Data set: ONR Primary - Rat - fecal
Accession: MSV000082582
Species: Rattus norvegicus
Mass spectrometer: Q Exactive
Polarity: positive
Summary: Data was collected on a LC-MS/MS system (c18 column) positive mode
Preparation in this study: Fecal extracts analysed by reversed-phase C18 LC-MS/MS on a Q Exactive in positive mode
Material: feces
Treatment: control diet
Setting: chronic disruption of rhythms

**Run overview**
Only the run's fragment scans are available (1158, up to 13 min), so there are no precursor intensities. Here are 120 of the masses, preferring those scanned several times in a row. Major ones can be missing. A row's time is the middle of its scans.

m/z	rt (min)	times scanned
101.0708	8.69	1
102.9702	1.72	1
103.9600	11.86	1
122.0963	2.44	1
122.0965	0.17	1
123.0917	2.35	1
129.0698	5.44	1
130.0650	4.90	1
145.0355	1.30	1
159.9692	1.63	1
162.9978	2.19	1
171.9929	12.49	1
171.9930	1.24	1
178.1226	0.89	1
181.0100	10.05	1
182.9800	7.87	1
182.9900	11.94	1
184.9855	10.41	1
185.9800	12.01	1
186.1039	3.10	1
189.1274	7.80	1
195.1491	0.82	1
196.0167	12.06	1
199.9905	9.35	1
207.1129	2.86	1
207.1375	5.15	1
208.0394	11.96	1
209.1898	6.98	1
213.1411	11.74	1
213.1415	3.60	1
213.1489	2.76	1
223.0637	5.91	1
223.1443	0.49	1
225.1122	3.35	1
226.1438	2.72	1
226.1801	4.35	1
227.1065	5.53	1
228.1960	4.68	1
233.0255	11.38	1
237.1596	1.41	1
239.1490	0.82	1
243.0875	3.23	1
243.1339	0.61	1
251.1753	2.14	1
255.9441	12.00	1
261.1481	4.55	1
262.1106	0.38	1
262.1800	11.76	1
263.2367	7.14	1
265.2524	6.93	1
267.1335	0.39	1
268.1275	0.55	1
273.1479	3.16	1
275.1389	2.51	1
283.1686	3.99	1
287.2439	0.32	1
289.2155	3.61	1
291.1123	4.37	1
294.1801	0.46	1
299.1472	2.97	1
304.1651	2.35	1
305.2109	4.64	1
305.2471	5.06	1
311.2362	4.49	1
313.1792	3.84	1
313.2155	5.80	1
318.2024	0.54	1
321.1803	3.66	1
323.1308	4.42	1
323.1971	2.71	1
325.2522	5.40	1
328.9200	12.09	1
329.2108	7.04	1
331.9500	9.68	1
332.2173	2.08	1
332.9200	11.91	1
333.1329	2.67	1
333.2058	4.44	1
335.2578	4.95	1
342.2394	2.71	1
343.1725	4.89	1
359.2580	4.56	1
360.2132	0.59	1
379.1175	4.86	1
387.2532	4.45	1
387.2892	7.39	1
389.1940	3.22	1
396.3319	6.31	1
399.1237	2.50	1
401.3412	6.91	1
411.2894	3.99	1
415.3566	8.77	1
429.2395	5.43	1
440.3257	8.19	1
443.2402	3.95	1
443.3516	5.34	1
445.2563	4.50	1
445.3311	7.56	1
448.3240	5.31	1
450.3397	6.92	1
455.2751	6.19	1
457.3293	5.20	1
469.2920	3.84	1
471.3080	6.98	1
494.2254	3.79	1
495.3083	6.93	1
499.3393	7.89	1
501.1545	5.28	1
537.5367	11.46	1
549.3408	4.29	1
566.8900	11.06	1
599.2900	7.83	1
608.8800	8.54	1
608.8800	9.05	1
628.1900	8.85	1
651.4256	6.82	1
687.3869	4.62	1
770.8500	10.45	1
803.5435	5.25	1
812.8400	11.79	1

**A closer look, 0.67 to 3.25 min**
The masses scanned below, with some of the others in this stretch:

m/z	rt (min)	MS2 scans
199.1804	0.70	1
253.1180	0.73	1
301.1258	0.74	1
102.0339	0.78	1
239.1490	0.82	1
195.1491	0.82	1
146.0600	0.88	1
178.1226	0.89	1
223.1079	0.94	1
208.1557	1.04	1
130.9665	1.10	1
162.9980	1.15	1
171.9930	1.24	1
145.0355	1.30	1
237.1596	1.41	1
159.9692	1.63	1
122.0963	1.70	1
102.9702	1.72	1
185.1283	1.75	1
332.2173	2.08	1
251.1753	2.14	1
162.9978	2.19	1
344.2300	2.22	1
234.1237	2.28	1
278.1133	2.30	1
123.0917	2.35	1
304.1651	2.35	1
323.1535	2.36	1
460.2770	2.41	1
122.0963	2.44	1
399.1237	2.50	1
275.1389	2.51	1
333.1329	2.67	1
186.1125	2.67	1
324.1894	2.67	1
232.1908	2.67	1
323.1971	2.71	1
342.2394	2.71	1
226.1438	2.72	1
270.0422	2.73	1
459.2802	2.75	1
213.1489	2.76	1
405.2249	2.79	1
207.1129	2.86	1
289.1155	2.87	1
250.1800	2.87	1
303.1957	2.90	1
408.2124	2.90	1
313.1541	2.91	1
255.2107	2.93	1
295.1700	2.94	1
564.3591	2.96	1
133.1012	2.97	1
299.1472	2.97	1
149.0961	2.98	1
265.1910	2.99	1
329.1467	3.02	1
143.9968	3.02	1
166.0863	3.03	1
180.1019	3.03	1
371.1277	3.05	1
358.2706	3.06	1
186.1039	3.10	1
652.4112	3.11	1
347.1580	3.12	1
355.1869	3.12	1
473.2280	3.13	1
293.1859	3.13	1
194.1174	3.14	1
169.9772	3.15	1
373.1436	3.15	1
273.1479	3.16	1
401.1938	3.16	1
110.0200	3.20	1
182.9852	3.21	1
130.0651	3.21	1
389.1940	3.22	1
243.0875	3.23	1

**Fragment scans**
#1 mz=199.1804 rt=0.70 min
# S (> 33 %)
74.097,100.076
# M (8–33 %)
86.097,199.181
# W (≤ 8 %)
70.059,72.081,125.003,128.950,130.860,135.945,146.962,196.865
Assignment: Likely formula C11H22N2O ([M+H]+, ion C11H23N2O+). Likely class: Organic carbonic acids and derivatives.
Peaks:
  72.081 C4H10N+ (loss of C7H13NO)
  74.097 C4H12N+ (loss of C7H11NO)
  86.097 C5H12N+ (loss of C6H11NO)
  100.076 C5H10NO+ (loss of C6H13N)
  199.181 C11H23N2O+ precursor
Candidates for C11H22N2O [M+H]+, with the chance of each:
  3-cyclohexyl-1,1-diethylurea, CCN(CC)C(=O)NC1CCCCC1 18%
  other 82%

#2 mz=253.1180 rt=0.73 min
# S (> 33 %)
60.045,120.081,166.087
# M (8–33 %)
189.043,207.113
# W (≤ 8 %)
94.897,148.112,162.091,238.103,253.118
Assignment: [M+H]+ of C12H16N2O4: Ser-phe, NC(CO)C(=O)NC(Cc1ccccc1)C(=O)O, or an isomer much like it. Likely class: Carboxylic acids and derivatives.
Peaks:
  60.045 C2H6NO+ (loss of C10H11NO3)
  120.081 C8H10N+ (loss of C4H7NO4)
  148.112 C10H14N+ (loss of C2H3NO4)
  162.091 C10H12NO+ (loss of C2H5NO3)
  166.087 C9H12NO2+ (loss of C3H5NO2)
  207.113 C11H15N2O2+ (loss of CH2O2)
  253.118 C12H17N2O4+ precursor

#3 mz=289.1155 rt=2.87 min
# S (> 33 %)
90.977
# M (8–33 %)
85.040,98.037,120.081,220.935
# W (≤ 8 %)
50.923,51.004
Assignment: Ion formula C13H18N2NaO4+; adduct and structure open. This ion alone may not settle the call.

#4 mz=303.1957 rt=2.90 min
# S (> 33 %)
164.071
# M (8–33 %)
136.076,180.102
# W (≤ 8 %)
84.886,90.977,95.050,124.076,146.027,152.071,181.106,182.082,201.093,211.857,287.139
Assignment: Best ion formula, uncertain: C19H27O3+. This ion alone may not settle the call. Some main peaks are unassigned, so the spectrum may be mixed.

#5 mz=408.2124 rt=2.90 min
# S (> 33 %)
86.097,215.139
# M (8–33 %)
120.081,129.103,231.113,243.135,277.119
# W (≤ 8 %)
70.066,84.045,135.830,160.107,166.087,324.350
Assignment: Tentatively Ile-Glu-Phe, CCC(C)C(N)C(=O)NC(CCC(=O)O)C(=O)NC(Cc1ccccc1)C(=O)O or a related isomer (C20H29N3O6, [M+H]+).
Peaks:
  84.045 C4H6NO+
  86.097 C5H12N+
  120.081 C8H10N+
  129.103 C6H13N2O+
  166.087 C9H12NO2+
  215.139 C10H19N2O3+ (loss of C10H11NO3)
  231.113 C13H15N2O2+ (loss of C7H15NO4)
  277.119 C14H17N2O4+ (loss of C6H13NO2)
Candidates for C20H29N3O6 [M+H]+, with the chance of each:
  Ile-Glu-Phe, CCC(C)C(N)C(=O)NC(CCC(=O)O)C(=O)NC(Cc1ccccc1)C(=O)O 34%
  Leu-Glu-Phe, CC(C)CC(N)C(=O)NC(CCC(=O)O)C(=O)NC(Cc1ccccc1)C(=O)O 9%
  Glu-Ile-Phe, CCC(C)C(NC(=O)C(N)CCC(=O)O)C(=O)NC(Cc1ccccc1)C(=O)O 4%
  other 53%

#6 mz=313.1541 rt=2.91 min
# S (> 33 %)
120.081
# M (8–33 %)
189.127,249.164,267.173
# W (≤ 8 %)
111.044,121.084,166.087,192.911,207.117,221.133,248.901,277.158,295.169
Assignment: [M+H]+ of C18H20N2O3; probably Phe-Phe, NC(Cc1ccccc1)C(=O)NC(Cc1ccccc1)C(=O)O or a near isomer. Likely class: Carboxylic acids and derivatives.
Peaks:
  120.081 C8H10N+ (loss of C10H11NO3)
  166.087 C9H12NO2+ (loss of C9H9NO)
  189.127 C13H17O+ (loss of C5H4N2O2)
  221.133 C17H17+ (loss of CH4N2O3)

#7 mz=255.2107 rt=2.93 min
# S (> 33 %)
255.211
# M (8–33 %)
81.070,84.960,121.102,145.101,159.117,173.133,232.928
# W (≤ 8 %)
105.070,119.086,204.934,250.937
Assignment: Ion formula C19H27+; adduct and structure open.
Peaks:
  81.070 C6H9+ (loss of C13H18)
  105.070 C8H9+ (loss of C11H18)
  119.086 C9H11+ (loss of C10H16)
  121.102 C9H13+ (loss of C10H14)
  145.101 C11H13+ (loss of C8H14)
  159.117 C12H15+ (loss of C7H12)
  173.133 C13H17+ (loss of C6H10)
  255.211 C19H27+ precursor
Candidates, with the chance of each:
  Androsterone, CC12CCC3C(CCC4CC(O)CCC43C)C1CCC2=O as [M+H-2H2O]+ 27%
  CC12C=CCC1C1C(O)CC3CC(O)CCC3(C)C1CC2 as [M+H-2H2O]+ 18%
  CC12C=CCC=C1CCC1C2=CCC2(C)CCCC12 as [M+H]+ 4%
  Cetadiol, CC12CCC3C(CC=C4CC(O)CCC43C)C1CC(O)C2 as [M+H-2H2O]+ 3%
  other 48%

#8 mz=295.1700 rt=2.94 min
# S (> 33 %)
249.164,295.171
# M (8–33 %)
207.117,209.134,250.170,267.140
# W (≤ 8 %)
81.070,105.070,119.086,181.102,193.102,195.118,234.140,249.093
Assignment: Neutral losses: C2H4 to 267.140, CH2O2 to 249.164. Tentative formulas, best first: C20H23O2+, score 0.78. Under C20H23O2+: assigned ions: 249.164 C19H21+, 207.117 C16H15+, 105.070 C8H9+, 81.070 C6H9+. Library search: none.

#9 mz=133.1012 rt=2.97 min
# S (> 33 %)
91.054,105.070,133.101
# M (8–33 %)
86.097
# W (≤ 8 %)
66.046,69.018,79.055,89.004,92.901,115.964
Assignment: Neutral losses: C2H4 to 105.070, C3H6 to 91.054. Low-mass fragments fit 105.070 C8H9+, 91.054 C7H7+, 79.055 C6H7+. Commonly read as 91.054 (benzyl or tropylium), though other structures fit. Formula: undetermined. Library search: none.

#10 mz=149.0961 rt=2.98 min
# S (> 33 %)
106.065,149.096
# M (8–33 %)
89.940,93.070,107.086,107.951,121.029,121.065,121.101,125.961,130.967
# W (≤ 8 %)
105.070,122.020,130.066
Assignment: Ion formula C10H13O+; adduct and structure open.

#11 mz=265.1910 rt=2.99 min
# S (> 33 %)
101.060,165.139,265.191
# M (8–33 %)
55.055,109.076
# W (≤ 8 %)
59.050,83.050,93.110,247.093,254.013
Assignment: Best ion formula, uncertain: C15H25N2O2+.
Peaks:
  55.055 C4H7+
  83.050 C5H7O+ (loss of C10H18N2O)
  101.060 C5H9O2+ (loss of C10H16N2)
  109.076 C6H9N2+ (loss of C9H16O2)
  165.139 C10H17N2+ (loss of C5H8O2)
  265.191 C15H25N2O2+ precursor

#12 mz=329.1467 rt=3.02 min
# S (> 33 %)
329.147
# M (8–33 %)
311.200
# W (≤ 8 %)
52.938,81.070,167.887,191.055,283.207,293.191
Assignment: Best ion formula, uncertain: C16H22N2NaO4+. A better scan would help confirm this.

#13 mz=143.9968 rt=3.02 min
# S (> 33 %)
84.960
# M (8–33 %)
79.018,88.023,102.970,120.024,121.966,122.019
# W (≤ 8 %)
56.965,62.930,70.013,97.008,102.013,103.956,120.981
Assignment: Likely inorganic or metal-containing ion.

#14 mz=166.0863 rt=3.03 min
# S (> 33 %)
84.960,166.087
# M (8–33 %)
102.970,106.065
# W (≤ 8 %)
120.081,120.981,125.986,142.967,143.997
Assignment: Ion formula C9H12NO2+; adduct and structure open. Some main peaks are unassigned, so the spectrum may be mixed.

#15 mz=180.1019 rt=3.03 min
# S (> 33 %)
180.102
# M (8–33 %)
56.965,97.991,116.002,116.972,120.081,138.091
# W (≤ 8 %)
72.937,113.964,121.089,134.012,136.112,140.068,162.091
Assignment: Ion formula C10H14NO2+; adduct and structure open.

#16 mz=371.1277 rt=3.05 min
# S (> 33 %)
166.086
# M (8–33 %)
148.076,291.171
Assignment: Neutral losses: SO3 to 291.171. Tentative formulas, best first: C16H23N2O6S+, score 0.24. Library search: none.

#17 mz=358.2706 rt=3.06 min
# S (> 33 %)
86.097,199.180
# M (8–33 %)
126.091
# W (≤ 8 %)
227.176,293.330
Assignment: Ion formula C18H36N3O4+; adduct and structure open.
Peaks:
  86.097 C5H12N+
  126.091 C7H12NO+
  199.180 C11H23N2O+ (loss of C7H13NO3)
  227.176 C12H23N2O2+ (loss of C6H13NO2)

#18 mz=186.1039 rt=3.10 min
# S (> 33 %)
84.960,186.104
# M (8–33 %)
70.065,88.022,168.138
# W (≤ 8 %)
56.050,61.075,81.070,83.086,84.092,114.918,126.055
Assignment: Low-mass fragments fit 83.086 C6H11+, 81.070 C6H9+, 70.065 C4H8N+, 56.050 C3H6N+. Commonly read as 70.065 (proline immonium), though other structures fit. Formula: undetermined. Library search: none.

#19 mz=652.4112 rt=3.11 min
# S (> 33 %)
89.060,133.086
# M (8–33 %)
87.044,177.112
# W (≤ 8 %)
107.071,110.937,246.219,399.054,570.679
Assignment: Likely HO-PEG14-OH, OCCOCCOCCOCCOCCOCCOCCOCCOCCOCCOCCOCCOCCOCCO (C28H58O15, [M+NH4]+). Likely class: Organooxygen compounds.
Peaks:
  87.044 C4H7O2+
  89.060 C4H9O2+
  133.086 C6H13O3+
  177.112 C8H17O4+
Candidates for C28H58O15 [M+NH4]+, with the chance of each:
  HO-PEG14-OH, OCCOCCOCCOCCOCCOCCOCCOCCOCCOCCOCCOCCOCCOCCO 86%
  other 14%

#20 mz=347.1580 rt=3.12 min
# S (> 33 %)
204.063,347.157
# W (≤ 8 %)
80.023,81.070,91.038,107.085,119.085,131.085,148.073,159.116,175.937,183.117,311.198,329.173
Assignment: Best ion formula, uncertain: C16H24N2NaO5+. A better scan would help confirm this.
Peaks:
  107.085 C8H11+
  131.085 C10H11+
  148.073 C7H11NNaO+ (loss of C9H13NO4)
  159.116 C12H15+ (loss of C4H9N2NaO5)
  204.063 C9H11NNaO3+ (loss of C7H13NO2)
  347.157 C16H24N2NaO5+ precursor

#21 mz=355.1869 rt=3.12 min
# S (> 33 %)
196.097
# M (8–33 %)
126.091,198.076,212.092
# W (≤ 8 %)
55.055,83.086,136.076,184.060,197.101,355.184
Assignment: Best ion formula, uncertain: C17H27N2O6+. This ion alone may not settle the call.
Peaks:
  83.086 C6H11+
  126.091 C7H12NO+
  196.097 C10H14NO3+ (loss of C7H13NO3)
  198.076 C9H12NO4+ (loss of C8H15NO2)
  212.092 C10H14NO4+ (loss of C7H13NO2)
  355.184 C17H27N2O6+ precursor

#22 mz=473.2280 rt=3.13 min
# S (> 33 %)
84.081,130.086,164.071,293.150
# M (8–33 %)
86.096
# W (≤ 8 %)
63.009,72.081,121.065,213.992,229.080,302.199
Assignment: Tentative formulas, best first: C25H33N2O7+, score 0.75. Under C25H33N2O7+: fragment formulas: 293.150 C15H21N2O4+, 164.071 C9H10NO2+, 130.086 C6H12NO2+, 121.065 C8H9O+, 86.096 C5H12N+, 84.081 C5H10N+, 72.081 C4H10N+. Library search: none.

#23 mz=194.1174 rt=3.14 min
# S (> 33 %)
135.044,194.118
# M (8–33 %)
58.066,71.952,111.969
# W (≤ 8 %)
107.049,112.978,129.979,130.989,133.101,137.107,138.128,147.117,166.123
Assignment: Likely formula C11H16NO2 ([M]+, ion C11H16NO2+).
Peaks:
  58.066 C3H8N+ (loss of C8H8O2)
  107.049 C7H7O+ (loss of C4H9NO)
  135.044 C8H7O2+ (loss of C3H9N)
  138.128 C9H16N+ (loss of C2O2)
  166.123 C10H16NO+ (loss of CO)
  194.118 C11H16NO2+ precursor
Candidates for C11H16NO2 [M]+, with the chance of each:
  (4-carboxyphenyl)methyl-trimethylazanium, C[N+](C)(C)Cc1ccc(C(=O)O)cc1 48%
  (3-carboxyphenyl)methyl-trimethylazanium, C[N+](C)(C)Cc1cccc(C(=O)O)c1 3%
  other 49%

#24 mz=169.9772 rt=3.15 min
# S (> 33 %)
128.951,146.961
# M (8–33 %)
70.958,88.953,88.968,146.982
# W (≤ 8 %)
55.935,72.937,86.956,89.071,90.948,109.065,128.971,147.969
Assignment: Likely inorganic or metal-containing ion.

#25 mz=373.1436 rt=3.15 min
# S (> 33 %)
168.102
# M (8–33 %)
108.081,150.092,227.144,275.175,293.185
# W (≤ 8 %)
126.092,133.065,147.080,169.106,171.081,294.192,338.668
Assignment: Low-mass fragments fit 150.092 C9H12NO+, 108.081 C7H10N+. Formula: undetermined. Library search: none.

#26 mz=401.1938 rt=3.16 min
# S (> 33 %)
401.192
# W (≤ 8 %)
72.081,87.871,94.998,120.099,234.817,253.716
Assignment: Best ion formula, uncertain: C21H30NaO6+. A better scan would help confirm this.

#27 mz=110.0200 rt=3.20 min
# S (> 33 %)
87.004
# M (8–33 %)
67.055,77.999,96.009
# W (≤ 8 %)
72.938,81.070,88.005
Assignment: Likely inorganic or metal-containing ion. A better scan would help confirm this.

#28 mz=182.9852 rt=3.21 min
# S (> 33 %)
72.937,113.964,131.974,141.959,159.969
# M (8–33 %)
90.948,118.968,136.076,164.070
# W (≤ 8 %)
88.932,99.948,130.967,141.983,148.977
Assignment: Likely inorganic or metal-containing ion.

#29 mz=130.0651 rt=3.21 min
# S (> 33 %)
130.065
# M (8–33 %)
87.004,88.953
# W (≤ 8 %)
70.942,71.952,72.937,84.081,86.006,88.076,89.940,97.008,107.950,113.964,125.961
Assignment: Best ion formula, uncertain: C9H8N+. The call may need more than this one scan.

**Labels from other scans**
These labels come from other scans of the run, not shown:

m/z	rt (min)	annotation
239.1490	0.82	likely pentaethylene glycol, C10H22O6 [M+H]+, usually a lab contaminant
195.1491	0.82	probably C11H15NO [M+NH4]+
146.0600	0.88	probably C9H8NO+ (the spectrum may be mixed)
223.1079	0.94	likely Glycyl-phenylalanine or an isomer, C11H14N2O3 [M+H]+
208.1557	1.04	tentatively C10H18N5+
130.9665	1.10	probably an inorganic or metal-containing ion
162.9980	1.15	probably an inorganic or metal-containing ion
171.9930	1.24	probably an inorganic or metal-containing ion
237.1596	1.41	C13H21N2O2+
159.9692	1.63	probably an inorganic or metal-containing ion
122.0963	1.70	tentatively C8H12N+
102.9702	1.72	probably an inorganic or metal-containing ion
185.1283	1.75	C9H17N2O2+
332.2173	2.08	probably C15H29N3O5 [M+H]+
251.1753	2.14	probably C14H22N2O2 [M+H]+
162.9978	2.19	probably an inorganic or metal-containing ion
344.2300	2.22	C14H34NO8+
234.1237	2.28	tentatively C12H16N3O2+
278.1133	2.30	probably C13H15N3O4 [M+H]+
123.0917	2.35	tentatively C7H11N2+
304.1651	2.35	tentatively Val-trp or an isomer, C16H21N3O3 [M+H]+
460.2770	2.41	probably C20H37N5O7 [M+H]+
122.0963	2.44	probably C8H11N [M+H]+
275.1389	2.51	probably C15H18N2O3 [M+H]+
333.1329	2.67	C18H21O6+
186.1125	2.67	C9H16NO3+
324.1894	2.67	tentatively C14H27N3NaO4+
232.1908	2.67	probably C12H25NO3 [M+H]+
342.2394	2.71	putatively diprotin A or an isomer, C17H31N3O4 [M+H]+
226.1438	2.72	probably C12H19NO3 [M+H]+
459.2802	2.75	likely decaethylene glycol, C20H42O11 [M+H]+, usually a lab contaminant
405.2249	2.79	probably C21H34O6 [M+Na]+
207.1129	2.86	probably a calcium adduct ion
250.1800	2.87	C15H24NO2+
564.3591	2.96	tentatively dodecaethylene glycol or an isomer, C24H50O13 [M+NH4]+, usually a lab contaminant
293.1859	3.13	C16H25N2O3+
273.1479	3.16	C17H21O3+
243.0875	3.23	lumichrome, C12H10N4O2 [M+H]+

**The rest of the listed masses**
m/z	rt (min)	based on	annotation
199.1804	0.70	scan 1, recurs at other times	probably C11H22N2O [M+H]+ (perhaps background, or a peak's tail)
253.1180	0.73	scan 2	Ser-phe or an isomer, C12H16N2O4 [M+H]+
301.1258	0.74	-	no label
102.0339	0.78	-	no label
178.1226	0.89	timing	probably [M+H]+ of the molecule that gives 195.1491 (C11H15NO)
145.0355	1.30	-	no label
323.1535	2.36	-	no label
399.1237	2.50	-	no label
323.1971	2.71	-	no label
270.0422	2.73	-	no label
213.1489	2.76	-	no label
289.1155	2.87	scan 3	probably C13H18N2NaO4+
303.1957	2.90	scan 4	tentatively C19H27O3+ (the spectrum may be mixed)
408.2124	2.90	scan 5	tentatively Ile-Glu-Phe or an isomer, C20H29N3O6 [M+H]+
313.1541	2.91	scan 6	likely Phe-Phe or an isomer, C18H20N2O3 [M+H]+
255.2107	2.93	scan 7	C19H27+
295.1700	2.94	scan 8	no label
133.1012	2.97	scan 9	no label
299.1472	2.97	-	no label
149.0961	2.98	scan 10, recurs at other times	probably C10H13O+ (perhaps background, or a peak's tail)
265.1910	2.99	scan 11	tentatively C15H25N2O2+
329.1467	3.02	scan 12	tentatively C16H22N2NaO4+
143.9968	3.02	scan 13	probably an inorganic or metal-containing ion
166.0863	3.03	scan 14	probably C9H12NO2+ (the spectrum may be mixed)
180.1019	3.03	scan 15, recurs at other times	probably C10H14NO2+ (perhaps background, or a peak's tail)
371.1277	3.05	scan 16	no label
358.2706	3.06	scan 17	C18H36N3O4+
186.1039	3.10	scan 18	no label
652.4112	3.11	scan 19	likely HO-PEG14-OH, C28H58O15 [M+NH4]+, usually a lab contaminant
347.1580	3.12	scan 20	tentatively C16H24N2NaO5+
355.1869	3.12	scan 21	tentatively C17H27N2O6+
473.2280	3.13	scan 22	no label
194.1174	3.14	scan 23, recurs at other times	probably C11H16NO2 [M]+ (perhaps background, or a peak's tail)
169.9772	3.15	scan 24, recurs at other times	probably an inorganic or metal-containing ion (perhaps background, or a peak's tail)
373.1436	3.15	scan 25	no label
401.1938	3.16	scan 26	tentatively C21H30NaO6+
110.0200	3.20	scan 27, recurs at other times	probably an inorganic or metal-containing ion (perhaps background, or a peak's tail)
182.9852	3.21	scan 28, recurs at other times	probably an inorganic or metal-containing ion (perhaps background, or a peak's tail)
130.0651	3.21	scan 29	tentatively C9H8N+
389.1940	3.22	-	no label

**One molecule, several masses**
- At 0.82 min, 2 masses probably come from one molecule, C11H15NO: 195.1491 [M+NH4]+ and 178.1226 [M+H]+.